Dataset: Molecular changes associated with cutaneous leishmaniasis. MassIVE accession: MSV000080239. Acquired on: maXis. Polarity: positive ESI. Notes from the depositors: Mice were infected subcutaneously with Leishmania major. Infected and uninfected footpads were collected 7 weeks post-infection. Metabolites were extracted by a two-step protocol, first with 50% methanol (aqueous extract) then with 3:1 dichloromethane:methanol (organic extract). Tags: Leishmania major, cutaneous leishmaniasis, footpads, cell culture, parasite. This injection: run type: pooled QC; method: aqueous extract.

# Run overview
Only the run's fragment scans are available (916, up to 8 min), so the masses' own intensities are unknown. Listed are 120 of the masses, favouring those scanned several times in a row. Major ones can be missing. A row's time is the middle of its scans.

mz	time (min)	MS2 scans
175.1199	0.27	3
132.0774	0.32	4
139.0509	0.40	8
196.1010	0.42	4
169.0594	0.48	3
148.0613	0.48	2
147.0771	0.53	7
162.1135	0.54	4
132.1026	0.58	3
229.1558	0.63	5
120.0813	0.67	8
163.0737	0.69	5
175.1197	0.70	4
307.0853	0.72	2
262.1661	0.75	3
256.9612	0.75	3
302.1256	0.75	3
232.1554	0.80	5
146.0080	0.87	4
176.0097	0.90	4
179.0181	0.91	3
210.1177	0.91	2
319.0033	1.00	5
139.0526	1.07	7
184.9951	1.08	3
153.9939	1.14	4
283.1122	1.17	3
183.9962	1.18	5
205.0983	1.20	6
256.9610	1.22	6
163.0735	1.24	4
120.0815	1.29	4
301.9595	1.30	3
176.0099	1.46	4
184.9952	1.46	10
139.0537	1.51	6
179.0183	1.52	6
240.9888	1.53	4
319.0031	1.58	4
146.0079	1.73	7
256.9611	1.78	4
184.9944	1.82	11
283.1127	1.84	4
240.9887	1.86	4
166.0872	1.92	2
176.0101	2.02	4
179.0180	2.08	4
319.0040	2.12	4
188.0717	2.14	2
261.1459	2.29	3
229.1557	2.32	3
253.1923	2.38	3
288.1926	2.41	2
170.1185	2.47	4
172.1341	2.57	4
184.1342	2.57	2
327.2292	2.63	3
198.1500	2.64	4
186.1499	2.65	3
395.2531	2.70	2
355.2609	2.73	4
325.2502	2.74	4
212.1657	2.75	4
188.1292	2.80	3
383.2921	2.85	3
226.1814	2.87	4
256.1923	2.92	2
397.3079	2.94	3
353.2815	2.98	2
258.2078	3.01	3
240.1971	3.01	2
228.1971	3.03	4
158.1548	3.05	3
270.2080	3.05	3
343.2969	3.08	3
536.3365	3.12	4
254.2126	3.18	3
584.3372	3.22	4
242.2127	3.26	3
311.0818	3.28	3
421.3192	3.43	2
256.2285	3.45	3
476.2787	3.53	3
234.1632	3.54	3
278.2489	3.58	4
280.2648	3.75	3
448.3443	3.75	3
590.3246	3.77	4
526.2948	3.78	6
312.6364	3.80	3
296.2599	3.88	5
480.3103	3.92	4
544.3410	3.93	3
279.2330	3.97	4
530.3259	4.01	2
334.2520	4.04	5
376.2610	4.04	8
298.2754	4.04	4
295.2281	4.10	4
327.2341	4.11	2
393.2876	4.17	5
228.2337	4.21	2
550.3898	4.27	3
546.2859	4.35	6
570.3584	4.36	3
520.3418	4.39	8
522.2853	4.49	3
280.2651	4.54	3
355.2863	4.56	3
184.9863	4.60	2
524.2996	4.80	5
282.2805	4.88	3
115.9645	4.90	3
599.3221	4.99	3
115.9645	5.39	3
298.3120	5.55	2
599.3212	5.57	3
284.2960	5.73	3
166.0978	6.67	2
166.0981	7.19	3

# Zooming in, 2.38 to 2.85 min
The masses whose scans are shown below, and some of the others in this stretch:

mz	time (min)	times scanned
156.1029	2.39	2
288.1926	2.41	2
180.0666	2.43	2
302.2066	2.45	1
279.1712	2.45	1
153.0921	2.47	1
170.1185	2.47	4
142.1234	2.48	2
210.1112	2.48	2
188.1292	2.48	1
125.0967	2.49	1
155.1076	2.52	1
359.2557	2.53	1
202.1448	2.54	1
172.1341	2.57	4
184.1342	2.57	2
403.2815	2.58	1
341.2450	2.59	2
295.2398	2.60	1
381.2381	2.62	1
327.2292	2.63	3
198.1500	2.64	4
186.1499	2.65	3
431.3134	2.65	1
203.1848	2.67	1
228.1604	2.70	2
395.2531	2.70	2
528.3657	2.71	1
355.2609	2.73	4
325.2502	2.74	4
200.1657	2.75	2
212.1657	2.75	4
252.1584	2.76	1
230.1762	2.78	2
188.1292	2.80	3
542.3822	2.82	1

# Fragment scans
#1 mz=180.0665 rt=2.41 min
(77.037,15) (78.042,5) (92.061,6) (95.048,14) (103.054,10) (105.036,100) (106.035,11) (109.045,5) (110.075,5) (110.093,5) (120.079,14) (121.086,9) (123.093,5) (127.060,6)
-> Composition C9H10NO3+; not identified further. A better scan would help confirm this. Some main peaks are unassigned, so the spectrum may be mixed.

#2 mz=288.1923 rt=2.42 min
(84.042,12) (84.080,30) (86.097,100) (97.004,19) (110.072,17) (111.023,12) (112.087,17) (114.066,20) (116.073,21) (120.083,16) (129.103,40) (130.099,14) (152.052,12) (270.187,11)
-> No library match. No confident formula. Low-mass fragments fit 129.103 C6H13N2O+, 114.066 C4H8N3O+, 112.087 C5H10N3+, 84.080 C5H10N+. Possible markers: 84.080 (lysine or pipecolate immonium).

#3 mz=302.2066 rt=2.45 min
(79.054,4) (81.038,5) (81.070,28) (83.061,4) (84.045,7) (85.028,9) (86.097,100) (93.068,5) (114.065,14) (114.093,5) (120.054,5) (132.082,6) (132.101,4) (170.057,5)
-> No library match. No confident formula. Low-mass fragments fit 86.097 C5H12N+, 85.028 C4H5O2+, 84.045 C4H6NO+, 81.070 C6H9+. Possible markers: 86.097 (leucine or isoleucine immonium).

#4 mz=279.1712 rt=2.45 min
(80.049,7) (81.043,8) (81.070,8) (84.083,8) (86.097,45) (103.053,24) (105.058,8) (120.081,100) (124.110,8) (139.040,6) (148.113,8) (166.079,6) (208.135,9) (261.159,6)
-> [M+H]+ of C15H22N2O3; a weak lead is H-Leu-Phe-OH, CC(C)CC(N)C(=O)NC(Cc1ccccc1)C(=O)O or something close to it.
Ranked candidates for C15H22N2O3 [M+H]+: 0.07 H-Leu-Phe-OH, CC(C)CC(N)C(=O)NC(Cc1ccccc1)C(=O)O | 0.04 H-Phe-Leu-OH, CC(C)CC(NC(=O)C(N)Cc1ccccc1)C(=O)O | 0.89 something else
Assigned peaks: 261.159 C15H21N2O2+ (loss of H2O) | 148.113 C10H14N+ (loss of C5H9NO3) | 139.040 C7H7O3+ (loss of C8H16N2) | 120.081 C8H10N+ (loss of C7H13NO3) | 86.097 C5H12N+ (loss of C10H11NO3) | 81.070 C6H9+ (loss of C9H14N2O3) | 80.049 C5H6N+ (loss of C10H17NO3)

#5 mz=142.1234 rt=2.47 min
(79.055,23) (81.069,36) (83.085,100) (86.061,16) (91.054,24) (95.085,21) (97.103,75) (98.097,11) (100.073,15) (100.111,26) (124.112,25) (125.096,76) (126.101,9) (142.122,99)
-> Composition C8H16NO+; not identified further.
Assigned peaks: 142.122 C8H16NO+ (precursor) | 125.096 C8H13O+ (loss of NH3) | 124.112 C8H14N+ (loss of H2O) | 98.097 C6H12N+ (loss of C2H4O) | 95.085 C7H11+ (loss of CH5NO) | 86.061 C4H8NO+ (loss of C4H8) | 83.085 C6H11+ (loss of C2H5NO) | 81.069 C6H9+ (loss of C2H7NO) | 79.055 C6H7+

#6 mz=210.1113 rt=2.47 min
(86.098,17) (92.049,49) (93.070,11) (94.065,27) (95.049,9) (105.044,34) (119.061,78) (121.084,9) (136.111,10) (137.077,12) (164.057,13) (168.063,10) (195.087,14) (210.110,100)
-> Composition C9H17NNaO3+; not identified further. Another ion of the same compound would help confirm this.

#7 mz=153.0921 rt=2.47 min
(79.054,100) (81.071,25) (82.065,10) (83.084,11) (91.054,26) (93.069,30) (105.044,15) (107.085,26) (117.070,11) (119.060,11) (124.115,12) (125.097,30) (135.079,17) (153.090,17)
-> Composition C9H13O2+; not identified further. A better scan would help confirm this.
Assigned peaks: 153.090 C9H13O2+ (precursor) | 125.097 C8H13O+ (loss of CO) | 117.070 C9H9+ (loss of 2 H2O) | 107.085 C8H11+ (loss of CH2O2) | 93.069 C7H9+ (loss of C2H4O2) | 91.054 C7H7+ (loss of C2H6O2) | 79.054 C6H7+ (loss of C3H6O2)

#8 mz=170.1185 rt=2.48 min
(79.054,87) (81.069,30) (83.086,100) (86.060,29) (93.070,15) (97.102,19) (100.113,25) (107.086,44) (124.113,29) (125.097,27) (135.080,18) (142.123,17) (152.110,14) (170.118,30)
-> Composition C9H16NO2+; not identified further.
Ranked candidates for C9H17NO3 [M+H-H2O]+: 0.10 9-amino-9-oxononanoic acid, NC(=O)CCCCCCCC(=O)O | 0.90 something else
Assigned peaks: 170.118 C9H16NO2+ (precursor) | 142.123 C8H16NO+ (loss of CO) | 135.080 C9H11O+ (loss of H2O + NH3) | 125.097 C8H13O+ (loss of CH3NO) | 124.113 C8H14N+ (loss of CH2O2) | 107.086 C8H11+ (loss of CH5NO2) | 100.113 C6H14N+ (loss of C3H2O2) | 97.102 C7H13+ (loss of C2H3NO2) | 93.070 C7H9+ (loss of C2H7NO2) | 86.060 C4H8NO+ (loss of C5H8O) | 83.086 C6H11+ (loss of C3H5NO2) | 81.069 C6H9+ (loss of C3H7NO2) | 79.054 C6H7+ (loss of C3H9NO2)

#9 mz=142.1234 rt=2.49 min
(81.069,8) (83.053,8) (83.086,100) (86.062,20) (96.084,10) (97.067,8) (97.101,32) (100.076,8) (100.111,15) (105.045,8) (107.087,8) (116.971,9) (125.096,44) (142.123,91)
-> C8H16NO+; most likely C8H15NO as [M+H]+. No structure assigned. A better scan would help confirm this.
Assigned peaks: 142.123 C8H16NO+ (precursor) | 125.096 C8H13O+ (loss of NH3) | 100.111 C6H14N+ (loss of C2H2O) | 100.076 C5H10NO+ (loss of C3H6) | 97.101 C7H13+ (loss of CH3NO) | 83.086 C6H11+ (loss of C2H5NO) | 81.069 C6H9+ (loss of C2H7NO)

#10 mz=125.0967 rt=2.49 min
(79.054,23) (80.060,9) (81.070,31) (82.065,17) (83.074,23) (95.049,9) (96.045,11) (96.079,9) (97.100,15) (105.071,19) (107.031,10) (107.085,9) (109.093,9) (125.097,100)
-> Comes out with scan 9, and the two masses fit one molecule, C8H15NO, as [M+H]+ there and [M+H-NH3]+ here. So this ion is probably C8H13O+.

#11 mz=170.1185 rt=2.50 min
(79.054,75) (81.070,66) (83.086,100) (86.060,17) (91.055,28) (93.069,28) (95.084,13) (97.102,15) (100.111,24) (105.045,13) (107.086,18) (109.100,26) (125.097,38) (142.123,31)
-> Composition C9H16NO2+; not identified further.
Ranked candidates for C9H17NO3 [M+H-H2O]+: 0.10 9-amino-9-oxononanoic acid, NC(=O)CCCCCCCC(=O)O | 0.90 something else
Assigned peaks: 142.123 C8H16NO+ (loss of CO) | 125.097 C8H13O+ (loss of CH3NO) | 107.086 C8H11+ (loss of CH5NO2) | 100.111 C6H14N+ (loss of C3H2O2) | 97.102 C7H13+ (loss of C2H3NO2) | 93.069 C7H9+ (loss of C2H7NO2) | 91.055 C7H7+ | 86.060 C4H8NO+ (loss of C5H8O) | 83.086 C6H11+ (loss of C3H5NO2) | 81.070 C6H9+ (loss of C3H7NO2) | 79.054 C6H7+ (loss of C3H9NO2)

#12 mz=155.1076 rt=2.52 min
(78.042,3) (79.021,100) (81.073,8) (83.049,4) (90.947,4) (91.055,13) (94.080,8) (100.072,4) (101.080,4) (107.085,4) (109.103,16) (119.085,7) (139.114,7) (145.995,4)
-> C9H15O2+; most likely C9H14O2 as [M+H]+. No structure assigned. Some main peaks are unassigned, so the spectrum may be mixed.

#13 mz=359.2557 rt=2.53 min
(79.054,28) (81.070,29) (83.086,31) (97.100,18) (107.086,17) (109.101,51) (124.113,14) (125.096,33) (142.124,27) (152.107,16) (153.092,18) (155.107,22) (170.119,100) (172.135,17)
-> Tentative composition C18H35N2O5+. Another ion of the same compound would help confirm this.
Assigned peaks: 155.107 C9H15O2+ | 153.092 C9H13O2+ | 152.107 C9H14NO+ | 125.096 C8H13O+ | 124.113 C8H14N+ | 109.101 C8H13+ | 107.086 C8H11+ | 83.086 C6H11+ | 81.070 C6H9+ | 79.054 C6H7+

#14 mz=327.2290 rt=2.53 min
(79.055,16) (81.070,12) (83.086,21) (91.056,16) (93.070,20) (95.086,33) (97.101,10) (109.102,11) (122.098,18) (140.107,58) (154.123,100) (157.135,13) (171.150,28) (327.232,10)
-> Tentative composition C17H31N2O4+.
Assigned peaks: 154.123 C9H16NO+ (loss of C8H15NO3) | 140.107 C8H14NO+ (loss of C9H17NO3) | 97.101 C7H13+ | 95.086 C7H11+ | 93.070 C7H9+ | 83.086 C6H11+ | 81.070 C6H9+ | 79.055 C6H7+

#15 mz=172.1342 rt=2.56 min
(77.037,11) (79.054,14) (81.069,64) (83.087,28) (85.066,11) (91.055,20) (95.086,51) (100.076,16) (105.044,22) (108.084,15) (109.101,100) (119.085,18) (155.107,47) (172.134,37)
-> Comes out with scan 12, and the two masses fit one molecule, C9H14O2, as [M+H]+ there and [M+NH4]+ here. The ion is then C9H18NO2+.
Assigned peaks: 172.134 C9H18NO2+ (precursor) | 155.107 C9H15O2+ (loss of NH3) | 119.085 C9H11+ (loss of 2 H2O + NH3) | 109.101 C8H13+ (loss of CH5NO2) | 95.086 C7H11+ (loss of C2H7NO2) | 91.055 C7H7+ | 81.069 C6H9+ (loss of C3H9NO2) | 79.054 C6H7+

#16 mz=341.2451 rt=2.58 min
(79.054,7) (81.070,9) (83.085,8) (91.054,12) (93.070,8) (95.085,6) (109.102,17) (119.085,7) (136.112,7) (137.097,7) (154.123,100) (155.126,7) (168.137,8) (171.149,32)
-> C18H33N2O4+; most likely C18H32N2O4 as [M+H]+. No structure assigned.
Assigned peaks: 171.149 C9H19N2O+ (loss of C9H14O3) | 168.137 C10H18NO+ (loss of C8H15NO3) | 154.123 C9H16NO+ (loss of C9H17NO3) | 137.097 C9H13O+ | 136.112 C9H14N+ | 119.085 C9H11+ | 109.102 C8H13+ | 93.070 C7H9+ | 91.054 C7H7+ | 83.085 C6H11+ | 81.070 C6H9+ | 79.054 C6H7+

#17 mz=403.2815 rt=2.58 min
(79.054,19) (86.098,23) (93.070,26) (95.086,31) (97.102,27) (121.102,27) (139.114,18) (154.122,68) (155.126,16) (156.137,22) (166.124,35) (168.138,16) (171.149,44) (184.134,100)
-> Tentative composition C20H39N2O6+. Another ion of the same compound would help confirm this.
Assigned peaks: 184.134 C10H18NO2+ | 171.149 C9H19N2O+ | 168.138 C10H18NO+ | 154.122 C9H16NO+ | 121.102 C9H13+ | 97.102 C7H13+ | 95.086 C7H11+ | 93.070 C7H9+ | 79.054 C6H7+

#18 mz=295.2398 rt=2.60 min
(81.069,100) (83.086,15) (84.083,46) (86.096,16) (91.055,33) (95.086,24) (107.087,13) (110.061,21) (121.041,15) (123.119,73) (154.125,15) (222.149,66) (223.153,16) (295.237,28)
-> Tentative composition C17H31N2O2+.
Assigned peaks: 295.237 C17H31N2O2+ (precursor) | 222.149 C13H20NO2+ (loss of C4H11N) | 110.061 C6H8NO+ (loss of C11H23NO) | 95.086 C7H11+ | 91.055 C7H7+ | 86.096 C5H12N+ | 83.086 C6H11+ | 81.069 C6H9+

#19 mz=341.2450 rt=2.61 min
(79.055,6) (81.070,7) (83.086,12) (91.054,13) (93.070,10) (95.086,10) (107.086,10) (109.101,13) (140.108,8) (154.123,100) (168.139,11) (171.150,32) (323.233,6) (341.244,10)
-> C18H33N2O4+; most likely C18H32N2O4 as [M+H]+. No structure assigned.
Assigned peaks: 341.244 C18H33N2O4+ (precursor) | 323.233 C18H31N2O3+ (loss of H2O) | 168.139 C10H18NO+ (loss of C8H15NO3) | 154.123 C9H16NO+ (loss of C9H17NO3) | 140.108 C8H14NO+ | 109.101 C8H13+ | 107.086 C8H11+ | 95.086 C7H11+ | 93.070 C7H9+ | 91.054 C7H7+ | 83.086 C6H11+ | 81.070 C6H9+ | 79.055 C6H7+

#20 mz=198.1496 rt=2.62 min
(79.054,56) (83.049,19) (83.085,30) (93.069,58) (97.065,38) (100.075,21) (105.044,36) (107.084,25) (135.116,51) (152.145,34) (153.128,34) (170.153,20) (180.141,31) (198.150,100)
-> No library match. No confident formula. Mass differences fit CO to 170.153, CH3NO to 153.128. Low-mass fragments fit 97.065 C6H9O+, 79.054 C6H7+.

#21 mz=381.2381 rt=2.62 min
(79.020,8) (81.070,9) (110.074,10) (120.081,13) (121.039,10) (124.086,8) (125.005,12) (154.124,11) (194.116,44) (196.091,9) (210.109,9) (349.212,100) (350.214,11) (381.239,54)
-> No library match. No confident formula. Low-mass fragments fit 120.081 C8H10N+, 81.070 C6H9+.

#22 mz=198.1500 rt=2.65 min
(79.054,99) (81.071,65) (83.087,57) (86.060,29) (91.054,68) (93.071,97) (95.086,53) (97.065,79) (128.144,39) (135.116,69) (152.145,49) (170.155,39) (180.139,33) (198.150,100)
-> Composition C11H20NO2+; not identified further.
Assigned peaks: 198.150 C11H20NO2+ (precursor) | 170.155 C10H20NO+ (loss of CO) | 135.116 C10H15+ (loss of CH5NO2) | 128.144 C8H18N+ (loss of C3H2O2) | 97.065 C6H9O+ (loss of C5H11NO) | 95.086 C7H11+ (loss of C4H9NO2) | 93.071 C7H9+ (loss of C4H11NO2) | 91.054 C7H7+ | 86.060 C4H8NO+ (loss of C7H12O) | 81.071 C6H9+ (loss of C5H11NO2) | 79.054 C6H7+ (loss of C5H13NO2)

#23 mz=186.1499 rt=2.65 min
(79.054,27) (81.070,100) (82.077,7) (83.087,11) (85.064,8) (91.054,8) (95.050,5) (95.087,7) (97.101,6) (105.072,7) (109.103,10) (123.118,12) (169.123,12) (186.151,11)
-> Composition C10H20NO2+; not identified further.
Assigned peaks: 186.151 C10H20NO2+ (precursor) | 169.123 C10H17O2+ (loss of NH3) | 123.118 C9H15+ (loss of CH5NO2) | 97.101 C7H13+ (loss of C3H7NO2) | 91.054 C7H7+ | 85.064 C5H9O+ (loss of C5H11NO) | 81.070 C6H9+ (loss of C4H11NO2) | 79.054 C6H7+

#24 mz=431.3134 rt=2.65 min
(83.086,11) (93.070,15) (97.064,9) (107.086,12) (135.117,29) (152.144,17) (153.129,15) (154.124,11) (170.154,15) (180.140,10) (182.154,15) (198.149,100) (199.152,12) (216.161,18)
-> Tentative composition C22H43N2O6+.
Assigned peaks: 216.161 C14H20N2+• | 198.149 C11H20NO2+ | 182.154 C11H20NO+ | 170.154 C10H20NO+ | 152.144 C10H18N+ | 135.117 C10H15+ | 107.086 C8H11+ | 97.064 C6H9O+ | 93.070 C7H9+ | 83.086 C6H11+

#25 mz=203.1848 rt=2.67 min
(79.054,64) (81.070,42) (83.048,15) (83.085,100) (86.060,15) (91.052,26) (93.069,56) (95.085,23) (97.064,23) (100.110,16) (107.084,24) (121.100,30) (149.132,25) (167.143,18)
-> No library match. No confident formula.

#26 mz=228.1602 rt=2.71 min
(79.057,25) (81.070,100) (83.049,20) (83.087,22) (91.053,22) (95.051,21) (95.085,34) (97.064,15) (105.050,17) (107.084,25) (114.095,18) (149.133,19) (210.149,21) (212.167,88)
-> Composition C12H22NO3+; not identified further.

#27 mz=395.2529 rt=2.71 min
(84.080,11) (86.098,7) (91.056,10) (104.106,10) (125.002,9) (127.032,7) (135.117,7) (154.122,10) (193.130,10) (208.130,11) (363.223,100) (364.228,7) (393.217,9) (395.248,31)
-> Composition C19H36N2NaO5+; not identified further. A better scan would help confirm this.

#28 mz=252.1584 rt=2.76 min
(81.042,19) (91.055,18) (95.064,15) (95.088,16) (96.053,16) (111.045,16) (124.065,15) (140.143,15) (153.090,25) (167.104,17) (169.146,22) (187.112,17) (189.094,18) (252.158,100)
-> Composition C12H23NNaO3+; not identified further. Another ion of the same compound would help confirm this.

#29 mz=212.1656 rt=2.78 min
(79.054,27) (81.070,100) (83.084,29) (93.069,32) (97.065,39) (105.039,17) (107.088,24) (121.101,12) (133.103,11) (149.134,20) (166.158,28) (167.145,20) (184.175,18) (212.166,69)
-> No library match. Ranked ion formulas (unconfirmed): C12H22NO2+ 0.44. Mass differences fit CH2O2 to 166.158, C3H9NO2 to 121.101. Low-mass fragments fit 121.101 C9H13+, 97.065 C6H9O+, 93.069 C7H9+, 81.070 C6H9+, 79.054 C6H7+.

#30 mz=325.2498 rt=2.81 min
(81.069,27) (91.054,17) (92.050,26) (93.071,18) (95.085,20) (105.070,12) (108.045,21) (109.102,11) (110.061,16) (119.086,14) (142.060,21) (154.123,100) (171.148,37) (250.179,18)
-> Tentative composition C18H33N2O3+. A better scan would help confirm this.
Assigned peaks: 154.123 C9H16NO+ (loss of C9H17NO2) | 119.086 C9H11+ | 109.102 C8H13+ | 108.045 C6H6NO+ | 105.070 C8H9+ | 95.085 C7H11+ | 93.071 C7H9+ | 92.050 C6H6N+ | 91.054 C7H7+ | 81.069 C6H9+

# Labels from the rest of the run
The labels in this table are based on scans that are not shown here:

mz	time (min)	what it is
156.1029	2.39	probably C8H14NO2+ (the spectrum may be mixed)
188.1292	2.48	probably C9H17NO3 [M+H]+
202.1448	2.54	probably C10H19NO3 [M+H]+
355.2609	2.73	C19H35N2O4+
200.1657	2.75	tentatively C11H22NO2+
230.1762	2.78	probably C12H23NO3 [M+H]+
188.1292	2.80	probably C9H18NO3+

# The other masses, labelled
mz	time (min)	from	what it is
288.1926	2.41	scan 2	unassigned
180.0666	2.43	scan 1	probably C9H10NO3+ (the spectrum may be mixed)
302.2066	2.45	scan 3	unassigned
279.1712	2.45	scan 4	tentatively H-Leu-Phe-OH or an isomer, C15H22N2O3 [M+H]+
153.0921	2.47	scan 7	probably C9H13O2+
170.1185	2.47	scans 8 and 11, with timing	probably [M+H-H2O]+ of the molecule that gives 188.1292 (C9H17NO3)
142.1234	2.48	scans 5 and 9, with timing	probably [M+NH4]+ of the molecule that gives 125.0967 (C8H12O)
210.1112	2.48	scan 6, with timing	probably [M+Na]+ of the molecule that gives 188.1292 (C9H17NO3)
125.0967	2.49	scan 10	probably C8H12O [M+H]+
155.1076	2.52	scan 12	probably C9H14O2 [M+H]+ (the spectrum may be mixed)
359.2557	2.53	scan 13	tentatively C18H35N2O5+
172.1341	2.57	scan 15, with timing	probably [M+NH4]+ of the molecule that gives 155.1076 (C9H14O2)
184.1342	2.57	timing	probably [M+H-H2O]+ of the molecule that gives 202.1448 (C10H19NO3)
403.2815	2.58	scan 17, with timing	probably [2M+H]+ of the molecule that gives 202.1448 (C10H19NO3)
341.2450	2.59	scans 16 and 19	probably C18H32N2O4 [M+H]+
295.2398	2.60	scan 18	tentatively C17H31N2O2+
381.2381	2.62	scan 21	unassigned
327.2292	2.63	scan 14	tentatively C17H31N2O4+
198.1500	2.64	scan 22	C11H20NO2+
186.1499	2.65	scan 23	C10H20NO2+
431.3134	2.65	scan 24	tentatively C22H43N2O6+
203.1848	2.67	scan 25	unassigned
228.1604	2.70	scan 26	probably C12H22NO3+
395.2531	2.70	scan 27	probably C19H36N2NaO5+
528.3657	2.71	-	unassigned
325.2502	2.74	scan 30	tentatively C18H33N2O3+
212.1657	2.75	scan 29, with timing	probably [M+H-H2O]+ of the molecule that gives 230.1762 (C12H23NO3)
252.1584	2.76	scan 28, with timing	probably [M+Na]+ of the molecule that gives 230.1762 (C12H23NO3)
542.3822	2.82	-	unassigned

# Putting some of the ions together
- At 2.48 min, 3 masses probably come from one molecule, C9H17NO3: 188.1292 [M+H]+, 210.1112 [M+Na]+ and 170.1185 [M+H-H2O]+.
- At 2.49 min, 2 masses probably come from one molecule, C8H12O: 125.0967 [M+H]+ and 142.1234 [M+NH4]+.
- At 2.52 min, 2 masses probably come from one molecule, C9H14O2: 155.1076 [M+H]+ and 172.1341 [M+NH4]+.
- At 2.54 min, 3 masses probably come from one molecule, C10H19NO3: 202.1448 [M+H]+, 184.1342 [M+H-H2O]+ and 403.2815 [2M+H]+.
- At 2.78 min, 3 masses probably come from one molecule, C12H23NO3: 230.1762 [M+H]+, 252.1584 [M+Na]+ and 212.1657 [M+H-H2O]+.